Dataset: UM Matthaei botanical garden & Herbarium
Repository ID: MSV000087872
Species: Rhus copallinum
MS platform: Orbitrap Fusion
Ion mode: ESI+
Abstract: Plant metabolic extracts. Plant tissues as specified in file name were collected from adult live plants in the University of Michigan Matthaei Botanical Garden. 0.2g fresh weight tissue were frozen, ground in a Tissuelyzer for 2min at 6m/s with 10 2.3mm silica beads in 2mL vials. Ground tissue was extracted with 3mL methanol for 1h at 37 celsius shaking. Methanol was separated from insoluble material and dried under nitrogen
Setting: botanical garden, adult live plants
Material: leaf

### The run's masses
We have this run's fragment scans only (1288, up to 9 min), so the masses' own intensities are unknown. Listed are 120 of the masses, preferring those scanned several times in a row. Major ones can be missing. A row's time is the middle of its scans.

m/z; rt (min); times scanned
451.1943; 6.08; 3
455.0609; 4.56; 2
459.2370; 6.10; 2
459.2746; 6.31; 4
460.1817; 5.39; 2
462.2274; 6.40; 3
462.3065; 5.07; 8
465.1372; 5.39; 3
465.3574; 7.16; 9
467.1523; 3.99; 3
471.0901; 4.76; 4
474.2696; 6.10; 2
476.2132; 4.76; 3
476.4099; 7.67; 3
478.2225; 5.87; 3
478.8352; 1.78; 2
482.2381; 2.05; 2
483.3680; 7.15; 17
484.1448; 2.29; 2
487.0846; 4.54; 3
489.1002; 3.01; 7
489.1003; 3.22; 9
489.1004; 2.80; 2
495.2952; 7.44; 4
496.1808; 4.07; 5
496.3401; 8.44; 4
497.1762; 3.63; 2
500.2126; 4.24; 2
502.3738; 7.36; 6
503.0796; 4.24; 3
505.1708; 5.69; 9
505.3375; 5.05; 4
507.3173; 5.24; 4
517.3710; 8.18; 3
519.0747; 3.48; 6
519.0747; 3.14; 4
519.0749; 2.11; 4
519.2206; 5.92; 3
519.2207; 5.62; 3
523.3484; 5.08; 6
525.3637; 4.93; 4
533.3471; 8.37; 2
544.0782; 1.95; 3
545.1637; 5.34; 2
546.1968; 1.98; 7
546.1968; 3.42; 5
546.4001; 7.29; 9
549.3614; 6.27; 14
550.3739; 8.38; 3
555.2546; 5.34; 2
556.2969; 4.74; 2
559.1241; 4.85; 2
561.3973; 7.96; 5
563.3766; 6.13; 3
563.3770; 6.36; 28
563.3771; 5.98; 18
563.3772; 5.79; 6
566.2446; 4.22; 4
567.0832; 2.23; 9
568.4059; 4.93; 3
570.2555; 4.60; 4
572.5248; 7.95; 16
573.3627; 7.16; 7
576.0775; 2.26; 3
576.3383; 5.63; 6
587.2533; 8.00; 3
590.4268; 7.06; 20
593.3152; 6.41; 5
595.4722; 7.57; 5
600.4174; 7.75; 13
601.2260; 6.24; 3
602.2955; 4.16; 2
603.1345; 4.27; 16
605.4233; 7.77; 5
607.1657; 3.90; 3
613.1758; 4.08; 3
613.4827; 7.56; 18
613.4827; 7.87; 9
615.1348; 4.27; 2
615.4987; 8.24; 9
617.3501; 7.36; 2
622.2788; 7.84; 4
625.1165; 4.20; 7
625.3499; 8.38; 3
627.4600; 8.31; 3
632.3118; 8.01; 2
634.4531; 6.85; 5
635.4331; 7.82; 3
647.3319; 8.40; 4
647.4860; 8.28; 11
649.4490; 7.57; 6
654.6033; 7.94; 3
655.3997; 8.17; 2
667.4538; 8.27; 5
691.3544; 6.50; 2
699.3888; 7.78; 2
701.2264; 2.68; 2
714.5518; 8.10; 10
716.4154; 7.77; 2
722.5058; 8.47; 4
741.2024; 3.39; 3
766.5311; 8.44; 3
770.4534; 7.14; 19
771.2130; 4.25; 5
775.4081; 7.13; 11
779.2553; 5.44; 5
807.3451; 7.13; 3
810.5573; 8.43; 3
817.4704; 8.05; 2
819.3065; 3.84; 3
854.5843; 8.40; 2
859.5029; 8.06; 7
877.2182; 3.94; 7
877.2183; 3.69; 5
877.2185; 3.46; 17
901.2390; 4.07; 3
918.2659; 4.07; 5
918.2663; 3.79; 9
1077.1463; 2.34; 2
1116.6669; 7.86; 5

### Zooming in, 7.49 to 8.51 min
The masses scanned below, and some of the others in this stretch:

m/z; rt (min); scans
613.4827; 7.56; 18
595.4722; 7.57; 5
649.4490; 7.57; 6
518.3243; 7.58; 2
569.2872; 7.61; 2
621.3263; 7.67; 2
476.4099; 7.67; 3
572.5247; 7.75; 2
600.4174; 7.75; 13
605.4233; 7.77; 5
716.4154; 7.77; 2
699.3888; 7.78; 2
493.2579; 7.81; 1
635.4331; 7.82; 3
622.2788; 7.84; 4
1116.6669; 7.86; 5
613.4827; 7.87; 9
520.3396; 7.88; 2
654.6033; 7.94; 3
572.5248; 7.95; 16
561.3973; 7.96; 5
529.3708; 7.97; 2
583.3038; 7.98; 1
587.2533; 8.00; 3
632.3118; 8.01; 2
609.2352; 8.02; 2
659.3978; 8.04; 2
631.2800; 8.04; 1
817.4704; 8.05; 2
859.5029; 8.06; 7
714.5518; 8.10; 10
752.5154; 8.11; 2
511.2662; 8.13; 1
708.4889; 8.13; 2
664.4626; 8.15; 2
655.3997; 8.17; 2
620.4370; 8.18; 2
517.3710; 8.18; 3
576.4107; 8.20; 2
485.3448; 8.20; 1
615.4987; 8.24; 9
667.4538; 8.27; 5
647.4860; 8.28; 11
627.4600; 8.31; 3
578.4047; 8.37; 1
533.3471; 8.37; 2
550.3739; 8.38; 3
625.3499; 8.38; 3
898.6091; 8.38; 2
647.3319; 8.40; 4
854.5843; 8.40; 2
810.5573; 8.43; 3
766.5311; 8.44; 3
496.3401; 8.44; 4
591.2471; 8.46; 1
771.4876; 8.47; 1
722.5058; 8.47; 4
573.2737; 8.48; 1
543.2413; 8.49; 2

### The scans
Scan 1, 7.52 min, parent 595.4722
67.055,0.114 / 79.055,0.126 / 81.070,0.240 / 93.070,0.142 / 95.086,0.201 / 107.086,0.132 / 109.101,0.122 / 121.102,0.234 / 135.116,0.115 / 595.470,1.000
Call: Composition C39H63O4+; not identified further. Class: Glycerolipids.
Fragment ions: 67.055 = C5H7+; 79.055 = C6H7+; 81.070 = C6H9+; 93.070 = C7H9+; 95.086 = C7H11+; 107.086 = C8H11+; 109.101 = C8H13+; 121.102 = C9H13+; 135.116 = C10H15+; 595.470 = C39H63O4+ precursor

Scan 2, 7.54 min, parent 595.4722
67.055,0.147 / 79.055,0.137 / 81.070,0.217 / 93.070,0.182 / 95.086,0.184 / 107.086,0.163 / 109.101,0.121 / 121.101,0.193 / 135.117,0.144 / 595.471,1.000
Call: Composition C39H63O4+; not identified further. Class: Glycerolipids.
Fragment ions: 67.055 = C5H7+; 79.055 = C6H7+; 81.070 = C6H9+; 93.070 = C7H9+; 95.086 = C7H11+; 107.086 = C8H11+; 109.101 = C8H13+; 121.101 = C9H13+; 135.117 = C10H15+; 595.471 = C39H63O4+ precursor

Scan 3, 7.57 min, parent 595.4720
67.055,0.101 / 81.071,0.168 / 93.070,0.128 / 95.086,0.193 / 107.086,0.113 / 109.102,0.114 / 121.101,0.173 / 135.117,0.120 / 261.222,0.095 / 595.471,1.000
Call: Composition C39H63O4+; not identified further. Class: Glycerolipids.
Fragment ions: 67.055 = C5H7+; 81.071 = C6H9+; 93.070 = C7H9+; 95.086 = C7H11+; 107.086 = C8H11+; 109.102 = C8H13+; 121.101 = C9H13+; 135.117 = C10H15+; 261.222 = C18H29O+; 595.471 = C39H63O4+ precursor

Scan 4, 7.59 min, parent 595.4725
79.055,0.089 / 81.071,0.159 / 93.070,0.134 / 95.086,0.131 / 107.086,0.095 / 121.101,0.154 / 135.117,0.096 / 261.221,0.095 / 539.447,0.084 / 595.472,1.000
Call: Composition C39H63O4+; not identified further. Class: Glycerolipids.
Fragment ions: 79.055 = C6H7+; 81.071 = C6H9+; 93.070 = C7H9+; 95.086 = C7H11+; 107.086 = C8H11+; 121.101 = C9H13+; 135.117 = C10H15+; 261.221 = C18H29O+; 539.447 = C36H59O3+ loss of C3H4O; 595.472 = C39H63O4+ precursor

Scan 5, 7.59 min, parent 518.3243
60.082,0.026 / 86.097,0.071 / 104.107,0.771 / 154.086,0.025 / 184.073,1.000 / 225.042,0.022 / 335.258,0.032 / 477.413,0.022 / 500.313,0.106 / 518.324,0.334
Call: Fragments are those of a lysophosphatidylcholine. Mass fits LPC 18:3, C26H48NO7P, as [M+H]+. Double-bond position and branching are not determined.
Fragment ions: 86.097 = C5H12N+; 104.107 = C5H14NO+; 184.073 = C5H15NO4P+; 500.313 = C26H47NO6P+ loss of H2O; 518.324 = C26H49NO7P+ precursor

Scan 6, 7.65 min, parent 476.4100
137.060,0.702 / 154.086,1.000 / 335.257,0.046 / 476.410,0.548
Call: Ion C30H54NO3+, likely [M+H]+ of C30H53NO3; structure open. Class: Phenols.
Fragment ions: 137.060 = C8H9O2+; 154.086 = C8H12NO2+; 335.257 = C21H35O3+; 476.410 = C30H54NO3+ precursor
Chance of each structure for C30H53NO3 [M+H]+: 21% N-[2-(3,4-dihydroxyphenyl)ethyl]docosanamide, CCCCCCCCCCCCCCCCCCCCCC(=O)NCCc1ccc(O)c(O)c1 (in silico); 79% other

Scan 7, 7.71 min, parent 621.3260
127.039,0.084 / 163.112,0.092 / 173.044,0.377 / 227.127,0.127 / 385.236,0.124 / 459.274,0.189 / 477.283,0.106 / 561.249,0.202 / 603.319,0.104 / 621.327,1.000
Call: Losses from the precursor: C6H10O5 to 459.274. No confident formula. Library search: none.

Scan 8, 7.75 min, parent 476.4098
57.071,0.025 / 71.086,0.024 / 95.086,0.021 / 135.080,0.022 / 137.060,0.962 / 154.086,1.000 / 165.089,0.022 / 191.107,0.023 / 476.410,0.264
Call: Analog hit: N-Docosanoyltyramine | CCCCCCCCCCCCCCCCCCCCCC(=O)NCCc1ccc(O)cc1 | [M+H]+ | delta +15.9949 | +O. So [M+H]+ of C30H53NO3. Most simply an extra oxygen (hydroxylated or oxidized form), position undetermined. Treat the relationship as a lead only.
Fragment ions: 57.071 = C4H9+; 71.086 = C5H11+; 95.086 = C7H11+; 137.060 = C8H9O2+; 154.086 = C8H12NO2+; 476.410 = C30H54NO3+ precursor

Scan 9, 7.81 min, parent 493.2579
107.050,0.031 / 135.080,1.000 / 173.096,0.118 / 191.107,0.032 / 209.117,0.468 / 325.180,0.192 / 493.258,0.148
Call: Ion C30H37O6+, likely [M+H]+ of C30H36O6; structure open. Class: Benzene and substituted derivatives.
Fragment ions: 135.080 = C9H11O+; 173.096 = C12H13O+; 209.117 = C12H17O3+; 325.180 = C21H25O3+; 493.258 = C30H37O6+ precursor
Chance of each structure for C30H36O6 [M+H]+: 18% C=C(C)c1ccc(OCC(O)COc2ccc(C(C)(C)c3ccc(OCC(O)CO)cc3)cc2)cc1 (in silico); 82% other

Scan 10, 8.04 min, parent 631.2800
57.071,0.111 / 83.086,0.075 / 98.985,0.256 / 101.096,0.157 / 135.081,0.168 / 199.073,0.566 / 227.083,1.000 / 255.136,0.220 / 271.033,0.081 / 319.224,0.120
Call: Fragments with one fitting formula: 135.081 C9H11O+, 101.096 C6H13O+, 83.086 C6H11+, 57.071 C4H9+. No confident formula. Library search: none.

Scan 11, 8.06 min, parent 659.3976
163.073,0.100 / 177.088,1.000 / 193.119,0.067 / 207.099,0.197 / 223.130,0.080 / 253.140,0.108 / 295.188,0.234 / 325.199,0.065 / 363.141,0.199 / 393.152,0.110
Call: No confident formula. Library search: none.

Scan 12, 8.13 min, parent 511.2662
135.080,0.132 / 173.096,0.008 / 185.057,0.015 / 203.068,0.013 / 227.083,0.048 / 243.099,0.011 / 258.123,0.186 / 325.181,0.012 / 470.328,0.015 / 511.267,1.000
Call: Formula candidates: C28H40NaO7+, score 0.52. The first would be C28H40O7 as [M+Na]+. Assuming C28H40NaO7+: fragment formulas: 325.181 C21H25O3+, 243.099 C13H16NaO3+, 203.068 C10H12NaO3+, 185.057 C10H10NaO2+, 173.096 C12H13O+, 135.080 C9H11O+. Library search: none.

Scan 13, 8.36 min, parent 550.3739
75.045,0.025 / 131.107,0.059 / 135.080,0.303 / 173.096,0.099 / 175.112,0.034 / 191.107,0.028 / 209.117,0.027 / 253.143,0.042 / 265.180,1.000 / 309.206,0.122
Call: [M+NH4]+ of C31H48O7; best candidate, uncertain: CCCCOCCOCC(O)COc1ccc(C(C)(C)c2ccc(OCC(O)COCCCC)cc2)cc1. Class: Benzene and substituted derivatives.
Fragment ions: 131.107 = C7H15O2+; 135.080 = C9H11O+; 173.096 = C12H13O+; 253.143 = C14H21O4+; 265.180 = C16H25O3+; 309.206 = C18H29O4+
Chance of each structure for C31H48O7 [M+NH4]+: 65% CCCCOCCOCC(O)COc1ccc(C(C)(C)c2ccc(OCC(O)COCCCC)cc2)cc1; 3% CC(C)COCCOCC(O)COc1ccc(C(C)(C)c2ccc(OCC(O)COCC(C)C)cc2)cc1 (in silico); 32% other

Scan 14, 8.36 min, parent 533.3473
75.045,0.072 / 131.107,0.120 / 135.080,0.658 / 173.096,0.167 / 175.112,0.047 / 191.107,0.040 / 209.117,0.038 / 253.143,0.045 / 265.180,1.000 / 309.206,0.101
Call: Appears at about the same time as scan 13, and together they fit one molecule, C31H48O7, as [M+NH4]+ there and [M+H]+ here. [M+H]+ of C31H48O7, probably CCCCOCCOCC(O)COc1ccc(C(C)(C)c2ccc(OCC(O)COCCCC)cc2)cc1. Class: Benzene and substituted derivatives.
Fragment ions: 75.045 = C3H7O2+; 131.107 = C7H15O2+; 135.080 = C9H11O+; 173.096 = C12H13O+; 175.112 = C12H15O+; 191.107 = C12H15O2+; 253.143 = C14H21O4+; 265.180 = C16H25O3+; 309.206 = C18H29O4+
Chance of each structure for C31H48O7 [M+H]+: 74% CCCCOCCOCC(O)COc1ccc(C(C)(C)c2ccc(OCC(O)COCCCC)cc2)cc1; 26% other

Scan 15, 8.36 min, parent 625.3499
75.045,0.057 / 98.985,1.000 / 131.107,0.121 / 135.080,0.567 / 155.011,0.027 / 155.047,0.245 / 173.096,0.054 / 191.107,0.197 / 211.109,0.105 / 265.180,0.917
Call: Ion formula probably C33H54O9P+.
Fragment ions: 75.045 = C3H7O2+; 98.985 = H4O4P+; 131.107 = C7H15O2+; 135.080 = C9H11O+; 155.047 = C4H12O4P+; 173.096 = C12H13O+; 191.107 = C12H15O2+; 211.109 = C8H20O4P+; 265.180 = C16H25O3+

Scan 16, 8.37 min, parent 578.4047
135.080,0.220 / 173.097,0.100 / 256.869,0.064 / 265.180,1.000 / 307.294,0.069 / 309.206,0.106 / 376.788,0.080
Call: Ion C33H56NO7+, likely [M+NH4]+ of C33H52O7; structure open. Class: Benzene and substituted derivatives.
Fragment ions: 135.080 = C9H11O+; 173.097 = C12H13O+; 265.180 = C16H25O3+; 309.206 = C18H29O4+

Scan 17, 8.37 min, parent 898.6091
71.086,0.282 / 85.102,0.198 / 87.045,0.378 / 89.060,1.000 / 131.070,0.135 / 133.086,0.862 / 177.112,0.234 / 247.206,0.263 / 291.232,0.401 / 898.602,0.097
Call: Tentatively CCCCCCCCCc1ccc(OCCOCCOCCOCCOCCOCCOCCOCCOCCOCCOCCOCCOCCOCCOCCO)cc1 or a related isomer (C45H84O16, [M+NH4]+).
Fragment ions: 71.086 = C5H11+; 85.102 = C6H13+; 87.045 = C4H7O2+; 89.060 = C4H9O2+; 131.070 = C6H11O3+; 133.086 = C6H13O3+; 177.112 = C8H17O4+; 247.206 = C17H27O+; 291.232 = C19H31O2+; 898.602 = C45H88NO16+ precursor
Chance of each structure for C45H84O16 [M+NH4]+: 39% CCCCCCCCCc1ccc(OCCOCCOCCOCCOCCOCCOCCOCCOCCOCCOCCOCCOCCOCCOCCO)cc1; 4% CCC(C)CCC(CC)c1ccc(OCCOCCOCCOCCOCCOCCOCCOCCOCCOCCOCCOCCOCCOCCOCCO)cc1; 57% other

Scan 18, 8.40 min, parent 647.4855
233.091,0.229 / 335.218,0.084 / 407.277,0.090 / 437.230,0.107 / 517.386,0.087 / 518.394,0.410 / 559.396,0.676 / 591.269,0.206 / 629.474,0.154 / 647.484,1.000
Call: Ion formula probably C37H68NaO7+. This scan alone may not settle the call.
Fragment ions: 335.218 = C18H32NaO4+; 407.277 = C22H40NaO5+; 517.386 = C30H54NaO5+; 559.396 = C32H56NaO6+ loss of C5H12O; 629.474 = C37H66NaO6+ loss of H2O; 647.484 = C37H68NaO7+ precursor

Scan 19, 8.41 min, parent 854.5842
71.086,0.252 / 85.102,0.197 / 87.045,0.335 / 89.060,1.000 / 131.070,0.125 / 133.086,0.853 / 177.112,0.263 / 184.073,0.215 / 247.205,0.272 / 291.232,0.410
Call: Tentatively CCCCCCCCCc1ccc(OCCOCCOCCOCCOCCOCCOCCOCCOCCOCCOCCOCCOCCOCCO)cc1 or a related isomer (C43H80O15, [M+NH4]+).
Fragment ions: 71.086 = C5H11+; 85.102 = C6H13+; 87.045 = C4H7O2+; 89.060 = C4H9O2+; 131.070 = C6H11O3+; 133.086 = C6H13O3+; 177.112 = C8H17O4+; 247.205 = C17H27O+; 291.232 = C19H31O2+
Chance of each structure for C43H80O15 [M+NH4]+: 33% CCCCCCCCCc1ccc(OCCOCCOCCOCCOCCOCCOCCOCCOCCOCCOCCOCCOCCOCCO)cc1; 6% CCC(C)CCC(CC)c1ccc(OCCOCCOCCOCCOCCOCCOCCOCCOCCOCCOCCOCCOCCOCCO)cc1; 4% CCCCCCC(C)(C)c1ccc(OCCOCCOCCOCCOCCOCCOCCOCCOCCOCCOCCOCCOCCOCCO)cc1; 57% other

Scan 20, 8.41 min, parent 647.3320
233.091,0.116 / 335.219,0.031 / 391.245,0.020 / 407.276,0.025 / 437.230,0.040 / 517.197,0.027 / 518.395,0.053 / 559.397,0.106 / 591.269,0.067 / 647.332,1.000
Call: Ion formula probably C33H53NaO9P+. Another ion of the same compound would help confirm this.
Fragment ions: 233.091 = C8H19NaO4P+; 335.219 = C18H32NaO4+; 391.245 = C21H36NaO5+; 517.197 = C25H35NaO8P+; 591.269 = C29H45NaO9P+ loss of C4H8; 647.332 = C33H53NaO9P+ precursor

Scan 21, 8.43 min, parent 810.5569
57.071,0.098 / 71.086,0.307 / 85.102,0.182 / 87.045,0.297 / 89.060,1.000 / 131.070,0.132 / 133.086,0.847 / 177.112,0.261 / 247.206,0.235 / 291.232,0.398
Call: Tentatively CCCCCCCCCc1ccc(OCCOCCOCCOCCOCCOCCOCCOCCOCCOCCOCCOCCOCCO)cc1 or a related isomer (C41H76O14, [M+NH4]+).
Fragment ions: 57.071 = C4H9+; 71.086 = C5H11+; 85.102 = C6H13+; 87.045 = C4H7O2+; 89.060 = C4H9O2+; 131.070 = C6H11O3+; 133.086 = C6H13O3+; 177.112 = C8H17O4+; 247.206 = C17H27O+; 291.232 = C19H31O2+
Chance of each structure for C41H76O14 [M+NH4]+: 23% CCCCCCCCCc1ccc(OCCOCCOCCOCCOCCOCCOCCOCCOCCOCCOCCOCCOCCO)cc1; 5% CCCCCCC(C)(C)c1ccc(OCCOCCOCCOCCOCCOCCOCCOCCOCCOCCOCCOCCOCCO)cc1; 5% CCC(C)CCC(CC)c1ccc(OCCOCCOCCOCCOCCOCCOCCOCCOCCOCCOCCOCCOCCO)cc1; 3% CCCCCC(C)(CC)c1ccc(OCCOCCOCCOCCOCCOCCOCCOCCOCCOCCOCCOCCOCCO)cc1; 64% other

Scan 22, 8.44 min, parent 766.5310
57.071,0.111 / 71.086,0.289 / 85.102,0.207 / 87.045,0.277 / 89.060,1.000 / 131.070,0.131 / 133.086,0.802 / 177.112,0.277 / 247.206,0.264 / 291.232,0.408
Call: Tentatively CCCCCCCCCc1ccc(OCCOCCOCCOCCOCCOCCOCCOCCOCCOCCOCCOCCO)cc1 or a related isomer (C39H72O13, [M+NH4]+).
Fragment ions: 57.071 = C4H9+; 71.086 = C5H11+; 85.102 = C6H13+; 87.045 = C4H7O2+; 89.060 = C4H9O2+; 131.070 = C6H11O3+; 133.086 = C6H13O3+; 177.112 = C8H17O4+; 247.206 = C17H27O+; 291.232 = C19H31O2+
Chance of each structure for C39H72O13 [M+NH4]+: 33% CCCCCCCCCc1ccc(OCCOCCOCCOCCOCCOCCOCCOCCOCCOCCOCCOCCO)cc1; 4% CCCCCCC(C)(C)c1ccc(OCCOCCOCCOCCOCCOCCOCCOCCOCCOCCOCCOCCO)cc1; 63% other

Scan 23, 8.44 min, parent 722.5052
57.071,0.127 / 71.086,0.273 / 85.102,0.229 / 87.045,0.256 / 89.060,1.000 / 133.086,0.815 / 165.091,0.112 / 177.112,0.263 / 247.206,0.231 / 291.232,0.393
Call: Tentatively CCCCCCCCCc1ccc(OCCOCCOCCOCCOCCOCCOCCOCCOCCOCCOCCO)cc1 or a related isomer (C37H68O12, [M+NH4]+). Class: Phenol ethers.
Fragment ions: 57.071 = C4H9+; 71.086 = C5H11+; 85.102 = C6H13+; 87.045 = C4H7O2+; 89.060 = C4H9O2+; 133.086 = C6H13O3+; 165.091 = C10H13O2+; 177.112 = C8H17O4+; 247.206 = C17H27O+; 291.232 = C19H31O2+
Chance of each structure for C37H68O12 [M+NH4]+: 37% CCCCCCCCCc1ccc(OCCOCCOCCOCCOCCOCCOCCOCCOCCOCCOCCO)cc1; 11% CCCCCCC(C)(C)c1ccc(OCCOCCOCCOCCOCCOCCOCCOCCOCCOCCOCCO)cc1; 6% CCC(C)CCC(CC)c1ccc(OCCOCCOCCOCCOCCOCCOCCOCCOCCOCCOCCO)cc1; 46% other

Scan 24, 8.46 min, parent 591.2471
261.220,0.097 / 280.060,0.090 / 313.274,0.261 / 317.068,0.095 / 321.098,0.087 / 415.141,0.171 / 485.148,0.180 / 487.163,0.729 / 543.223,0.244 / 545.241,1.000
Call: Losses from the precursor: CH2O2 to 545.241. No confident formula. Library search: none.

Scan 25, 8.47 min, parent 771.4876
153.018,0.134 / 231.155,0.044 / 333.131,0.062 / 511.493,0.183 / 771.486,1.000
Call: Comes out with scan 22, and the two masses fit one molecule, C39H72O13, as [M+NH4]+ there and [M+Na]+ here. So this ion is probably C39H72NaO13+.

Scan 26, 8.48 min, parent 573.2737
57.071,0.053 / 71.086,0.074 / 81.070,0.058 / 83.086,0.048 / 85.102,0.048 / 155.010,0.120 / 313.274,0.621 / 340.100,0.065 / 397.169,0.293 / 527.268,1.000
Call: Losses from the precursor: CH2O2 to 527.268. Fragments with one fitting formula: 81.070 C6H9+, 71.086 C5H11+, 57.071 C4H9+. Formula candidates: C28H47O8P2+, score 0.18. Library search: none.

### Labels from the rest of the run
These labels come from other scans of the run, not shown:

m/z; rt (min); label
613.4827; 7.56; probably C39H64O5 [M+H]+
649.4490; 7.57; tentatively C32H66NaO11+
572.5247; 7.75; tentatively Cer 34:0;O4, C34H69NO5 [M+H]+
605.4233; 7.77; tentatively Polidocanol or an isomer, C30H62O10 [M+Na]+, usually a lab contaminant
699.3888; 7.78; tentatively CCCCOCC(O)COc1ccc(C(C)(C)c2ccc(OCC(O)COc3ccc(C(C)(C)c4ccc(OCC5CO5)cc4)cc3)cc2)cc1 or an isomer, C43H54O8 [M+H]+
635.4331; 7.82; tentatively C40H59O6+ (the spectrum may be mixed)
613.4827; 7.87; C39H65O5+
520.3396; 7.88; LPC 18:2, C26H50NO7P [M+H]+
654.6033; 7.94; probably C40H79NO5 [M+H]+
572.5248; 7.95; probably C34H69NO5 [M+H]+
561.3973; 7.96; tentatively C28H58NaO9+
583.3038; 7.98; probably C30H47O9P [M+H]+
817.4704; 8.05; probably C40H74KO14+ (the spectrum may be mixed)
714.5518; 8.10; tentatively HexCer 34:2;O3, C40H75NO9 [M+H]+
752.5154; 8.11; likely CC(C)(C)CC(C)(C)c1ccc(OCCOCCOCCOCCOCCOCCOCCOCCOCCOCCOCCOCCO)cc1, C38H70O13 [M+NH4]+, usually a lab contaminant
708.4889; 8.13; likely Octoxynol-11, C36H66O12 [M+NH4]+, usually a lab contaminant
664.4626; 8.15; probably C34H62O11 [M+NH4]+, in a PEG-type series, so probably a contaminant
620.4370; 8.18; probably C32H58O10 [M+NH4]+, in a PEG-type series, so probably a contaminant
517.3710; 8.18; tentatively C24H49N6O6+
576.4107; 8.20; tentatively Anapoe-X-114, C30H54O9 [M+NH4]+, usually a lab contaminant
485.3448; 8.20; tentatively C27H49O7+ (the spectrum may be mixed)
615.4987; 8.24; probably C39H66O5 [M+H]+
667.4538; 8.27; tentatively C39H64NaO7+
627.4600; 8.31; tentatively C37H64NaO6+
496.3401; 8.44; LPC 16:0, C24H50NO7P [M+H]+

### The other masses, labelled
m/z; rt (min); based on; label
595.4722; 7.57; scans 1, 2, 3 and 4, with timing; probably [M+H-H2O]+ of the molecule that gives 613.4827 (C39H64O5)
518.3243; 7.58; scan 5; LPC 18:3, C26H48NO7P [M+H]+
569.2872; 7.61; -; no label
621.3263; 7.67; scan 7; no label
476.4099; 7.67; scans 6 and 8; probably C30H53NO3 [M+H]+
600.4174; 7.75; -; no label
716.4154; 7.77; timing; probably [M+NH4]+ of the molecule that gives 699.3888 (C43H54O8)
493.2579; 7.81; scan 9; probably C30H36O6 [M+H]+
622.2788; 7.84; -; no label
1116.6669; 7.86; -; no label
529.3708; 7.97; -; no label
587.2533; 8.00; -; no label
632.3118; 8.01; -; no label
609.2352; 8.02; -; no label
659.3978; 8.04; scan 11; no label
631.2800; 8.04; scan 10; no label
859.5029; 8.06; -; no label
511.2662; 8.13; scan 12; no label
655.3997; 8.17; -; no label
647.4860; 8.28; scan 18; tentatively C37H68NaO7+
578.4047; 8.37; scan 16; probably C33H52O7 [M+NH4]+
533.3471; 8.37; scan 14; likely CCCCOCCOCC(O)COc1ccc(C(C)(C)c2ccc(OCC(O)COCCCC)cc2)cc1, C31H48O7 [M+H]+, usually a lab contaminant
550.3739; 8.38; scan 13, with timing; probably [M+NH4]+ of the molecule that gives 533.3471 (C31H48O7), usually a lab contaminant
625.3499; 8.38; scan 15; tentatively C33H54O9P+
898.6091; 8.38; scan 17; tentatively CCCCCCCCCc1ccc(OCCOCCOCCOCCOCCOCCOCCOCCOCCOCCOCCOCCOCCOCCOCCO)cc1 or an isomer, C45H84O16 [M+NH4]+, usually a lab contaminant
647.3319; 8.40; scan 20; tentatively C33H53NaO9P+
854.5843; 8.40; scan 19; tentatively CCCCCCCCCc1ccc(OCCOCCOCCOCCOCCOCCOCCOCCOCCOCCOCCOCCOCCOCCO)cc1 or an isomer, C43H80O15 [M+NH4]+, usually a lab contaminant
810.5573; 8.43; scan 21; tentatively CCCCCCCCCc1ccc(OCCOCCOCCOCCOCCOCCOCCOCCOCCOCCOCCOCCOCCO)cc1 or an isomer, C41H76O14 [M+NH4]+, usually a lab contaminant
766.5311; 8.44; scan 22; tentatively CCCCCCCCCc1ccc(OCCOCCOCCOCCOCCOCCOCCOCCOCCOCCOCCOCCO)cc1 or an isomer, C39H72O13 [M+NH4]+, usually a lab contaminant
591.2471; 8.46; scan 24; no label
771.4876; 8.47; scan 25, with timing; probably [M+Na]+ of the molecule that gives 766.5311 (C39H72O13), usually a lab contaminant
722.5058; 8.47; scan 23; tentatively CCCCCCCCCc1ccc(OCCOCCOCCOCCOCCOCCOCCOCCOCCOCCOCCO)cc1 or an isomer, C37H68O12 [M+NH4]+, usually a lab contaminant
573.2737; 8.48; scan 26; no label
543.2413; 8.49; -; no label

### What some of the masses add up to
- At 7.56 min, 2 masses probably come from one molecule, C39H64O5: 613.4827 [M+H]+ and 595.4722 [M+H-H2O]+.
- At 7.78 min, 2 masses probably come from one molecule, tentatively CCCCOCC(O)COc1ccc(C(C)(C)c2ccc(OCC(O)COc3ccc(C(C)(C)c4ccc(OCC5CO5)cc4)cc3)cc2)cc1 or an isomer (C43H54O8): 699.3888 [M+H]+ and 716.4154 [M+NH4]+.
- At 8.37 min, 2 masses probably come from one molecule, likely CCCCOCCOCC(O)COc1ccc(C(C)(C)c2ccc(OCC(O)COCCCC)cc2)cc1 (C31H48O7), usually a lab contaminant: 533.3471 [M+H]+ and 550.3739 [M+NH4]+.
- At 8.44 min, 2 masses probably come from one molecule, tentatively CCCCCCCCCc1ccc(OCCOCCOCCOCCOCCOCCOCCOCCOCCOCCOCCOCCO)cc1 or an isomer (C39H72O13), usually a lab contaminant: 766.5311 [M+NH4]+ and 771.4876 [M+Na]+.